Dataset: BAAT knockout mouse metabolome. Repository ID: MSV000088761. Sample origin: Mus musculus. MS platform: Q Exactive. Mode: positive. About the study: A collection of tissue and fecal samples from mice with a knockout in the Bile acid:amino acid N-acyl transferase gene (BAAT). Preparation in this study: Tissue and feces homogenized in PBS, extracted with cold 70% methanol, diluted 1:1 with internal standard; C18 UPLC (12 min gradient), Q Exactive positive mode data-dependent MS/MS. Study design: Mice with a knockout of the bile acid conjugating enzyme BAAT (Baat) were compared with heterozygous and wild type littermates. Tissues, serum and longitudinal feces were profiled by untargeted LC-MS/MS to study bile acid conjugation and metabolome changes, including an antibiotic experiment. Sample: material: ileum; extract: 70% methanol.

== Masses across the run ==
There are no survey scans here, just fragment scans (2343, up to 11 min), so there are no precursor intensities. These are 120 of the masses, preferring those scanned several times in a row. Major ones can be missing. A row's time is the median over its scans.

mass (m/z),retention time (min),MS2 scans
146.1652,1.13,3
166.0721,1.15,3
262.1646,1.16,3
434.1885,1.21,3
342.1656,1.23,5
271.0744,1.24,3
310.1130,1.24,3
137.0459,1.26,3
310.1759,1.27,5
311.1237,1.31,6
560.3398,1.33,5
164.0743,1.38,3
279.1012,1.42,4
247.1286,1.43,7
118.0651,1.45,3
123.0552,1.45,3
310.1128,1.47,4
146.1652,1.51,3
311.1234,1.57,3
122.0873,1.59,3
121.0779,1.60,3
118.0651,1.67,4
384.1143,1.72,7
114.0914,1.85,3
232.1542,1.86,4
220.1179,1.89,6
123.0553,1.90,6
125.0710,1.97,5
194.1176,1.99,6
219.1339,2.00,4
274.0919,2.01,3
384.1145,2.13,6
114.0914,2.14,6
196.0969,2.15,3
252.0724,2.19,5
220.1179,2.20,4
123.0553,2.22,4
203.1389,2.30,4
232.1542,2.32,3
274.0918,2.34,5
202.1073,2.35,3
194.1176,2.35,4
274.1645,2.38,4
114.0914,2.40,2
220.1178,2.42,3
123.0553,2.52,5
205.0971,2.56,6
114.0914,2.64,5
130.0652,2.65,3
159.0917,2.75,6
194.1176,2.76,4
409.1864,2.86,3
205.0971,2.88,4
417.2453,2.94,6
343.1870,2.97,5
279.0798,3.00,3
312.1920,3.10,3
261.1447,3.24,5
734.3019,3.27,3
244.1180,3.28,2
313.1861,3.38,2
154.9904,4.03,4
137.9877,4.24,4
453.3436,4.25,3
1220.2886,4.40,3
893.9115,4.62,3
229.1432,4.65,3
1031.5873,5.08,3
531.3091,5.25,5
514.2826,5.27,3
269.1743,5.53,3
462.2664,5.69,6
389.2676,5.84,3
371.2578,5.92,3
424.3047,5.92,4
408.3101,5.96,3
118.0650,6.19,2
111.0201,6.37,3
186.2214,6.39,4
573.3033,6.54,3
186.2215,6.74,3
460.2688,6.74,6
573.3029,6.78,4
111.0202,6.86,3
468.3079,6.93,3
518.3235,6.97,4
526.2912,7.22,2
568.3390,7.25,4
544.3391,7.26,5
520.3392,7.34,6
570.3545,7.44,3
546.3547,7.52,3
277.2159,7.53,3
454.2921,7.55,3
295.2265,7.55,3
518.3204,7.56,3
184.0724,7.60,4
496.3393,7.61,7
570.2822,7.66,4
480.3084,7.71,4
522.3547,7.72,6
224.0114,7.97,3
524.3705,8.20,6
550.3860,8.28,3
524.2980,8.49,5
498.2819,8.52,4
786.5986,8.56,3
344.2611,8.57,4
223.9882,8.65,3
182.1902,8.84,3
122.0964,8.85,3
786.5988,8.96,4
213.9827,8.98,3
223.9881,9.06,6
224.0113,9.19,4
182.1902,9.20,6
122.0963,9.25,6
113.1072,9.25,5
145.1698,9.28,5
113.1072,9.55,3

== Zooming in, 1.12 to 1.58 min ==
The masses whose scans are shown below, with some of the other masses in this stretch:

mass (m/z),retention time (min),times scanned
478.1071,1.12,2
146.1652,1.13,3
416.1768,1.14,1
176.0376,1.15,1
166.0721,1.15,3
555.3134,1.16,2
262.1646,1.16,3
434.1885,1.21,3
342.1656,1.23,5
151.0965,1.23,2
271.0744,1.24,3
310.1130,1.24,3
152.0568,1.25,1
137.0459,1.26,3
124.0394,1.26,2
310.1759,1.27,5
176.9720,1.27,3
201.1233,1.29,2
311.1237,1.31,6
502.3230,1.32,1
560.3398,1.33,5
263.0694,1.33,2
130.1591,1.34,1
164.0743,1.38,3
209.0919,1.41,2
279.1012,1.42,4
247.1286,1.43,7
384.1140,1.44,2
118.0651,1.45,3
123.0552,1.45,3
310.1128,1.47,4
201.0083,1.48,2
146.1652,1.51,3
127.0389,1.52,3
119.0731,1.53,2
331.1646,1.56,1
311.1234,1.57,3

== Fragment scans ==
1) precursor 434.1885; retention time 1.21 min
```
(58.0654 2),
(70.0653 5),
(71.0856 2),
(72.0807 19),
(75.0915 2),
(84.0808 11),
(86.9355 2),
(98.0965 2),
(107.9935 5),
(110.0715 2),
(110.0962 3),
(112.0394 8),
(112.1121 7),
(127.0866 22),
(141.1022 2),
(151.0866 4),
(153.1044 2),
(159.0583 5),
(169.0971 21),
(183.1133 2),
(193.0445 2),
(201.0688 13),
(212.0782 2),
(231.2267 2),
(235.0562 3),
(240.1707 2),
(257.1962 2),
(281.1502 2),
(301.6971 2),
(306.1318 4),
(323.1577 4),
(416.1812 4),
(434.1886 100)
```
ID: Ion C17H32N5O4S2+, likely [M+H]+ of C17H31N5O4S2; structure open.
Peak assignments:
- 434.1886 C17H32N5O4S2+ precursor
- 281.1502 C14H21N2O4+
- 257.1962 C12H25N4O2+
- 240.1707 C12H22N3O2+
- 235.0562 C8H15N2O2S2+
- 212.0782 C7H10N5O3+
- 183.1133 C9H15N2O2+
- 169.0971 C8H13N2O2+
- 159.0583 C6H11N2OS+
- 151.0866 C8H11N2O+
- 141.1022 C7H13N2O+
- 127.0866 C6H11N2O+
- 112.1121 C7H14N+
- 112.0394 C5H6NO2+
- 110.0962 C7H12N+
- 110.0715 C5H8N3+
- 107.9935 C2H6NS2+
- 98.0965 C6H12N+
- 84.0808 C5H10N+
- 75.0915 C3H11N2+
- 72.0807 C4H10N+
- 71.0856 C5H11+
- 70.0653 C4H8N+
- 58.0654 C3H8N+

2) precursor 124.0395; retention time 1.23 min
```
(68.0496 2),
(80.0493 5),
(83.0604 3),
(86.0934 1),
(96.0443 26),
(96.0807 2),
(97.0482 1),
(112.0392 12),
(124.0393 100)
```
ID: Ion C6H6NO2+, likely [M+H]+ of C6H5NO2; structure open.
Peak assignments:
- 124.0393 C6H6NO2+ precursor
- 96.0443 C5H6NO+ (CO lost)
- 80.0493 C5H6N+ (CO2 lost)
- 68.0496 C4H6N+ (C2O2 lost)

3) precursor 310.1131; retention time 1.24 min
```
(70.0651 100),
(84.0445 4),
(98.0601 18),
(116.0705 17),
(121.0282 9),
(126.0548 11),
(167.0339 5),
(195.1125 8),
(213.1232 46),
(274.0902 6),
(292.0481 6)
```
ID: Likely N-acetylneuraminate, CC(=O)NC1C(O)CC(O)(C(=O)O)OC1C(O)C(O)CO or a close isomer (C11H19NO9, [M+H]+).
Peak assignments:
- 167.0339 C8H7O4+
- 126.0548 C6H8NO2+
- 121.0282 C7H5O2+
- 116.0705 C5H10NO2+
- 98.0601 C5H8NO+
- 84.0445 C4H6NO+
- 70.0651 C4H8N+

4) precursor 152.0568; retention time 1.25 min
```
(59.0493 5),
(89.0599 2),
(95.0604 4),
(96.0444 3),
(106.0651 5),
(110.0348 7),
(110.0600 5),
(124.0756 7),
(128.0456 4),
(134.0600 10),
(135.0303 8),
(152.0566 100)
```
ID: The ion is C5H6N5O+.

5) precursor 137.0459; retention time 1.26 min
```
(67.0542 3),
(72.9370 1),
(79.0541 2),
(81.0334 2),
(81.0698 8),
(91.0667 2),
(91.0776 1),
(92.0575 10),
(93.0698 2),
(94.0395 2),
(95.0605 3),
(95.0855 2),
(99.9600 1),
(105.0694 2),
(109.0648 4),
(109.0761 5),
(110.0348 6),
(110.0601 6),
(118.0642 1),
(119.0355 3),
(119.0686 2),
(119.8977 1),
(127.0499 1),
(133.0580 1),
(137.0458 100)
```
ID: The ion is C5H5N4O+.

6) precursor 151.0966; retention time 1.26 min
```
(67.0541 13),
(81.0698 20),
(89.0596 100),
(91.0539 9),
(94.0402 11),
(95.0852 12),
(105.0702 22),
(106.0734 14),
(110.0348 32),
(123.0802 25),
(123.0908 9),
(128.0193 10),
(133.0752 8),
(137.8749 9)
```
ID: The ion is C6H15O4+. A better scan would help confirm this.

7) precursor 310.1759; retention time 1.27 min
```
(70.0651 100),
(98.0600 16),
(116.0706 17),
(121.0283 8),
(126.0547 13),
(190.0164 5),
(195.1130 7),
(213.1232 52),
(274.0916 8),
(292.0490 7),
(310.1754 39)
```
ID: Likely Pro-Pro-Pro, O=C(O)C1CCCN1C(=O)C1CCCN1C(=O)C1CCCN1 or a close isomer (C15H23N3O4, [M+H]+).
Peak assignments:
- 310.1754 C15H24N3O4+ precursor
- 213.1232 C10H17N2O3+ (C5H7NO lost)
- 195.1130 C10H15N2O2+
- 126.0547 C6H8NO2+
- 121.0283 C7H5O2+
- 116.0706 C5H10NO2+
- 98.0600 C5H8NO+
- 70.0651 C4H8N+

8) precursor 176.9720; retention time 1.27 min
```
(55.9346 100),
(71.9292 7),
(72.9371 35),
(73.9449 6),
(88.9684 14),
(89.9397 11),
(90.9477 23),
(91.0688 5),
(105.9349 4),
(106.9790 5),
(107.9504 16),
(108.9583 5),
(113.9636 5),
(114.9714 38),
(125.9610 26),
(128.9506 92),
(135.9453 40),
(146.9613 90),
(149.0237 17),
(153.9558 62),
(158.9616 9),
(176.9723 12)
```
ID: Likely inorganic or metal-containing ion.

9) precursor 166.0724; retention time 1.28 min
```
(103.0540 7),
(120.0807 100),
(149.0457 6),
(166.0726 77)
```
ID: Ion formula probably C6H8N5O+. Some main peaks are unassigned, so the spectrum may be mixed.

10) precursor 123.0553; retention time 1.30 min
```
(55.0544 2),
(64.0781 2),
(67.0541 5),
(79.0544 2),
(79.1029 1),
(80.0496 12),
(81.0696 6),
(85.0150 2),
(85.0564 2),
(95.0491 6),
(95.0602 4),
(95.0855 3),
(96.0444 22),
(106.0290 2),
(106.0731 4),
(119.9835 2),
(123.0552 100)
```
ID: Likely Nicotinamide, NC(=O)c1cccnc1 (C6H6N2O, [M+H]+).
Peak assignments:
- 123.0552 C6H7N2O+ precursor
- 106.0290 C6H4NO+ (NH3 lost)
- 96.0444 C5H6NO+ (HCN lost)
- 95.0602 C5H7N2+ (CO lost)
- 80.0496 C5H6N+ (HNCO lost)
- 67.0541 C5H7+ (CN2O lost)
- 55.0544 C4H7+ (C2N2O lost)
Candidates for C6H6N2O [M+H]+, with the chance of each:
- 0.85 Nicotinamide, NC(=O)c1cccnc1
- 0.05 Isonicotinamide, NC(=O)c1ccncc1
- 0.10 none of these

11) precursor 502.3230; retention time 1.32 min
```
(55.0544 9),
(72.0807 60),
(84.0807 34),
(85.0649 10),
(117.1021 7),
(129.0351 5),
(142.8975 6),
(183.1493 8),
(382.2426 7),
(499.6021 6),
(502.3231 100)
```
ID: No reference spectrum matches. Ranked ion formulas (unconfirmed): C23H44N5O7+, score 0.09. Low-mass fragments fit 117.1021 C5H13N2O+, 85.0649 C5H9O+, 84.0807 C5H10N+, 72.0807 C4H10N+, 55.0544 C4H7+.

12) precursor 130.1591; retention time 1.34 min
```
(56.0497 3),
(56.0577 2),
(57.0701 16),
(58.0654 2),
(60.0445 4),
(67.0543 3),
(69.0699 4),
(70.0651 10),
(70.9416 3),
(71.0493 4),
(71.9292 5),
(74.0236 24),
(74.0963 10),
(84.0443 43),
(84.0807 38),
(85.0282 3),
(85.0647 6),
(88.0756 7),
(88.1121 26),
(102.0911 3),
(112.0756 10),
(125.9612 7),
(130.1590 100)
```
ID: The ion is C8H20N+.

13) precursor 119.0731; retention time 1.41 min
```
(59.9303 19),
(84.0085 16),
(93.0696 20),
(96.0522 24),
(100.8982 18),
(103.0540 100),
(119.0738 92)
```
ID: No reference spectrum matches. No confident formula. Low-mass fragments fit 103.0540 C8H7+.

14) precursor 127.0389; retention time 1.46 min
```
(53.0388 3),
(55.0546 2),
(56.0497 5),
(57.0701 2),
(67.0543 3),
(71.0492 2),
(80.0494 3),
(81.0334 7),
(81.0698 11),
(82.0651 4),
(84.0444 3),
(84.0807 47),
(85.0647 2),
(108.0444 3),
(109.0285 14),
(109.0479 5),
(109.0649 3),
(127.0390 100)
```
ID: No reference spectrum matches. No confident formula. Precursor loses H2O to 109.0285, CH2O2 to 81.0334. Low-mass fragments fit 109.0285 C6H5O2+, 81.0334 C5H5O+, 67.0543 C5H7+, 53.0388 C4H5+.

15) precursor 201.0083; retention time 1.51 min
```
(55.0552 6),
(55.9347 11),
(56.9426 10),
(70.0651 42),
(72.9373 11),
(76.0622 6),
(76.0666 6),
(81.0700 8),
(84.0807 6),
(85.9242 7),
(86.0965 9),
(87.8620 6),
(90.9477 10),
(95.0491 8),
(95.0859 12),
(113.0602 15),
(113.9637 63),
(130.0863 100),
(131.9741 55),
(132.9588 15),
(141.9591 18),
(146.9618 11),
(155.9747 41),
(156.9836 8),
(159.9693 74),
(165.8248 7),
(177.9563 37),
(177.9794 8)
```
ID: Likely inorganic or metal-containing ion.

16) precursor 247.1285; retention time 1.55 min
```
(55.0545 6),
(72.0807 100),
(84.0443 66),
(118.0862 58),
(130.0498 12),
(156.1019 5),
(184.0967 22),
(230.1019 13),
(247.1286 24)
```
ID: Likely gamma-glutamylvaline, CC(C)C(NC(=O)CCC(N)C(=O)O)C(=O)O (C10H18N2O5, [M+H]+).
Peak assignments:
- 247.1286 C10H19N2O5+ precursor
- 230.1019 C10H16NO5+ (NH3 lost)
- 184.0967 C9H14NO3+ (CH5NO2 lost)
- 156.1019 C8H14NO2+ (C2H5NO3 lost)
- 130.0498 C5H8NO3+ (piece *C(=O)CCC(N)C(=O)O)
- 118.0862 C5H12NO2+ (piece *NC(C(=O)O)C(C)C)
- 84.0443 C4H6NO+
- 72.0807 C4H10N+ valine immonium
- 55.0545 C4H7+
Candidates for C10H18N2O5 [M+H]+, with the chance of each:
- 0.71 gamma-glutamylvaline, CC(C)C(NC(=O)CCC(N)C(=O)O)C(=O)O
- 0.04 2-amino-5-[[(1S)-1-carboxybutyl]amino]-5-oxopentanoic acid, CCCC(NC(=O)CCC(N)C(=O)O)C(=O)O
- 0.25 none of these

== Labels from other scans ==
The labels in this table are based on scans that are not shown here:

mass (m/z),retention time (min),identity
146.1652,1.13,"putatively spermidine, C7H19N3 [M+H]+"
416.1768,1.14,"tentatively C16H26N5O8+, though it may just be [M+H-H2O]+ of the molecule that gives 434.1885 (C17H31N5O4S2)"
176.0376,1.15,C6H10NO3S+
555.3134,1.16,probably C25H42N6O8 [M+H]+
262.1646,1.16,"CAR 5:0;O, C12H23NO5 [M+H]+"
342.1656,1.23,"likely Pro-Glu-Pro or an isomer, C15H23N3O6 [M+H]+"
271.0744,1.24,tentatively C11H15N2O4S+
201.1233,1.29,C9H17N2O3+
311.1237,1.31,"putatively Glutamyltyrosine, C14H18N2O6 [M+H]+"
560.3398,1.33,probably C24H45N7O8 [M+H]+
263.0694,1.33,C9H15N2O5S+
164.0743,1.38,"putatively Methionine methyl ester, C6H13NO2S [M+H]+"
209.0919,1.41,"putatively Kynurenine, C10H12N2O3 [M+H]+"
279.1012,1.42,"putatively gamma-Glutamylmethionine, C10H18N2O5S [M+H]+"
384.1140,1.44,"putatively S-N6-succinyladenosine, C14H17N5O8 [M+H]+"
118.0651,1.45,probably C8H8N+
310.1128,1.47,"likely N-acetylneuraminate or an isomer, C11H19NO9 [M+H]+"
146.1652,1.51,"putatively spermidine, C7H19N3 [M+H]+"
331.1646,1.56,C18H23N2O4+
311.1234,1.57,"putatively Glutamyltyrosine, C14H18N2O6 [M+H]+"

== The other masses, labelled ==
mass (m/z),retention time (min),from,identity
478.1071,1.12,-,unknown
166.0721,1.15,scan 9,tentatively C6H8N5O+ (the spectrum may be mixed)
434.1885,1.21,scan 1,probably C17H31N5O4S2 [M+H]+
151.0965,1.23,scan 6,probably C6H15O4+
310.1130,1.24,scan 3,"likely N-acetylneuraminate or an isomer, C11H19NO9 [M+H]+"
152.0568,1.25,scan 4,probably C5H6N5O+
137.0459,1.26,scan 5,probably C5H5N4O+
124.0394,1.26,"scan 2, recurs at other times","probably C6H5NO2 [M+H]+ (perhaps background, or a peak's tail)"
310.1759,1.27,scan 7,"likely Pro-Pro-Pro or an isomer, C15H23N3O4 [M+H]+"
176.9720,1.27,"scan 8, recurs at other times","probably an inorganic or metal-containing ion (perhaps background, or a peak's tail)"
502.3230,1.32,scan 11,unknown
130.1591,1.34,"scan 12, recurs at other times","probably C8H20N+ (perhaps background, or a peak's tail)"
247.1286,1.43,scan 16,"likely gamma-glutamylvaline, C10H18N2O5 [M+H]+"
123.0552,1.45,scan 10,"likely Nicotinamide, C6H6N2O [M+H]+"
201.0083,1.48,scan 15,probably an inorganic or metal-containing ion
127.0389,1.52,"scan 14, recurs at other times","unknown (perhaps background, or a peak's tail)"
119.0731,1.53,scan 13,unknown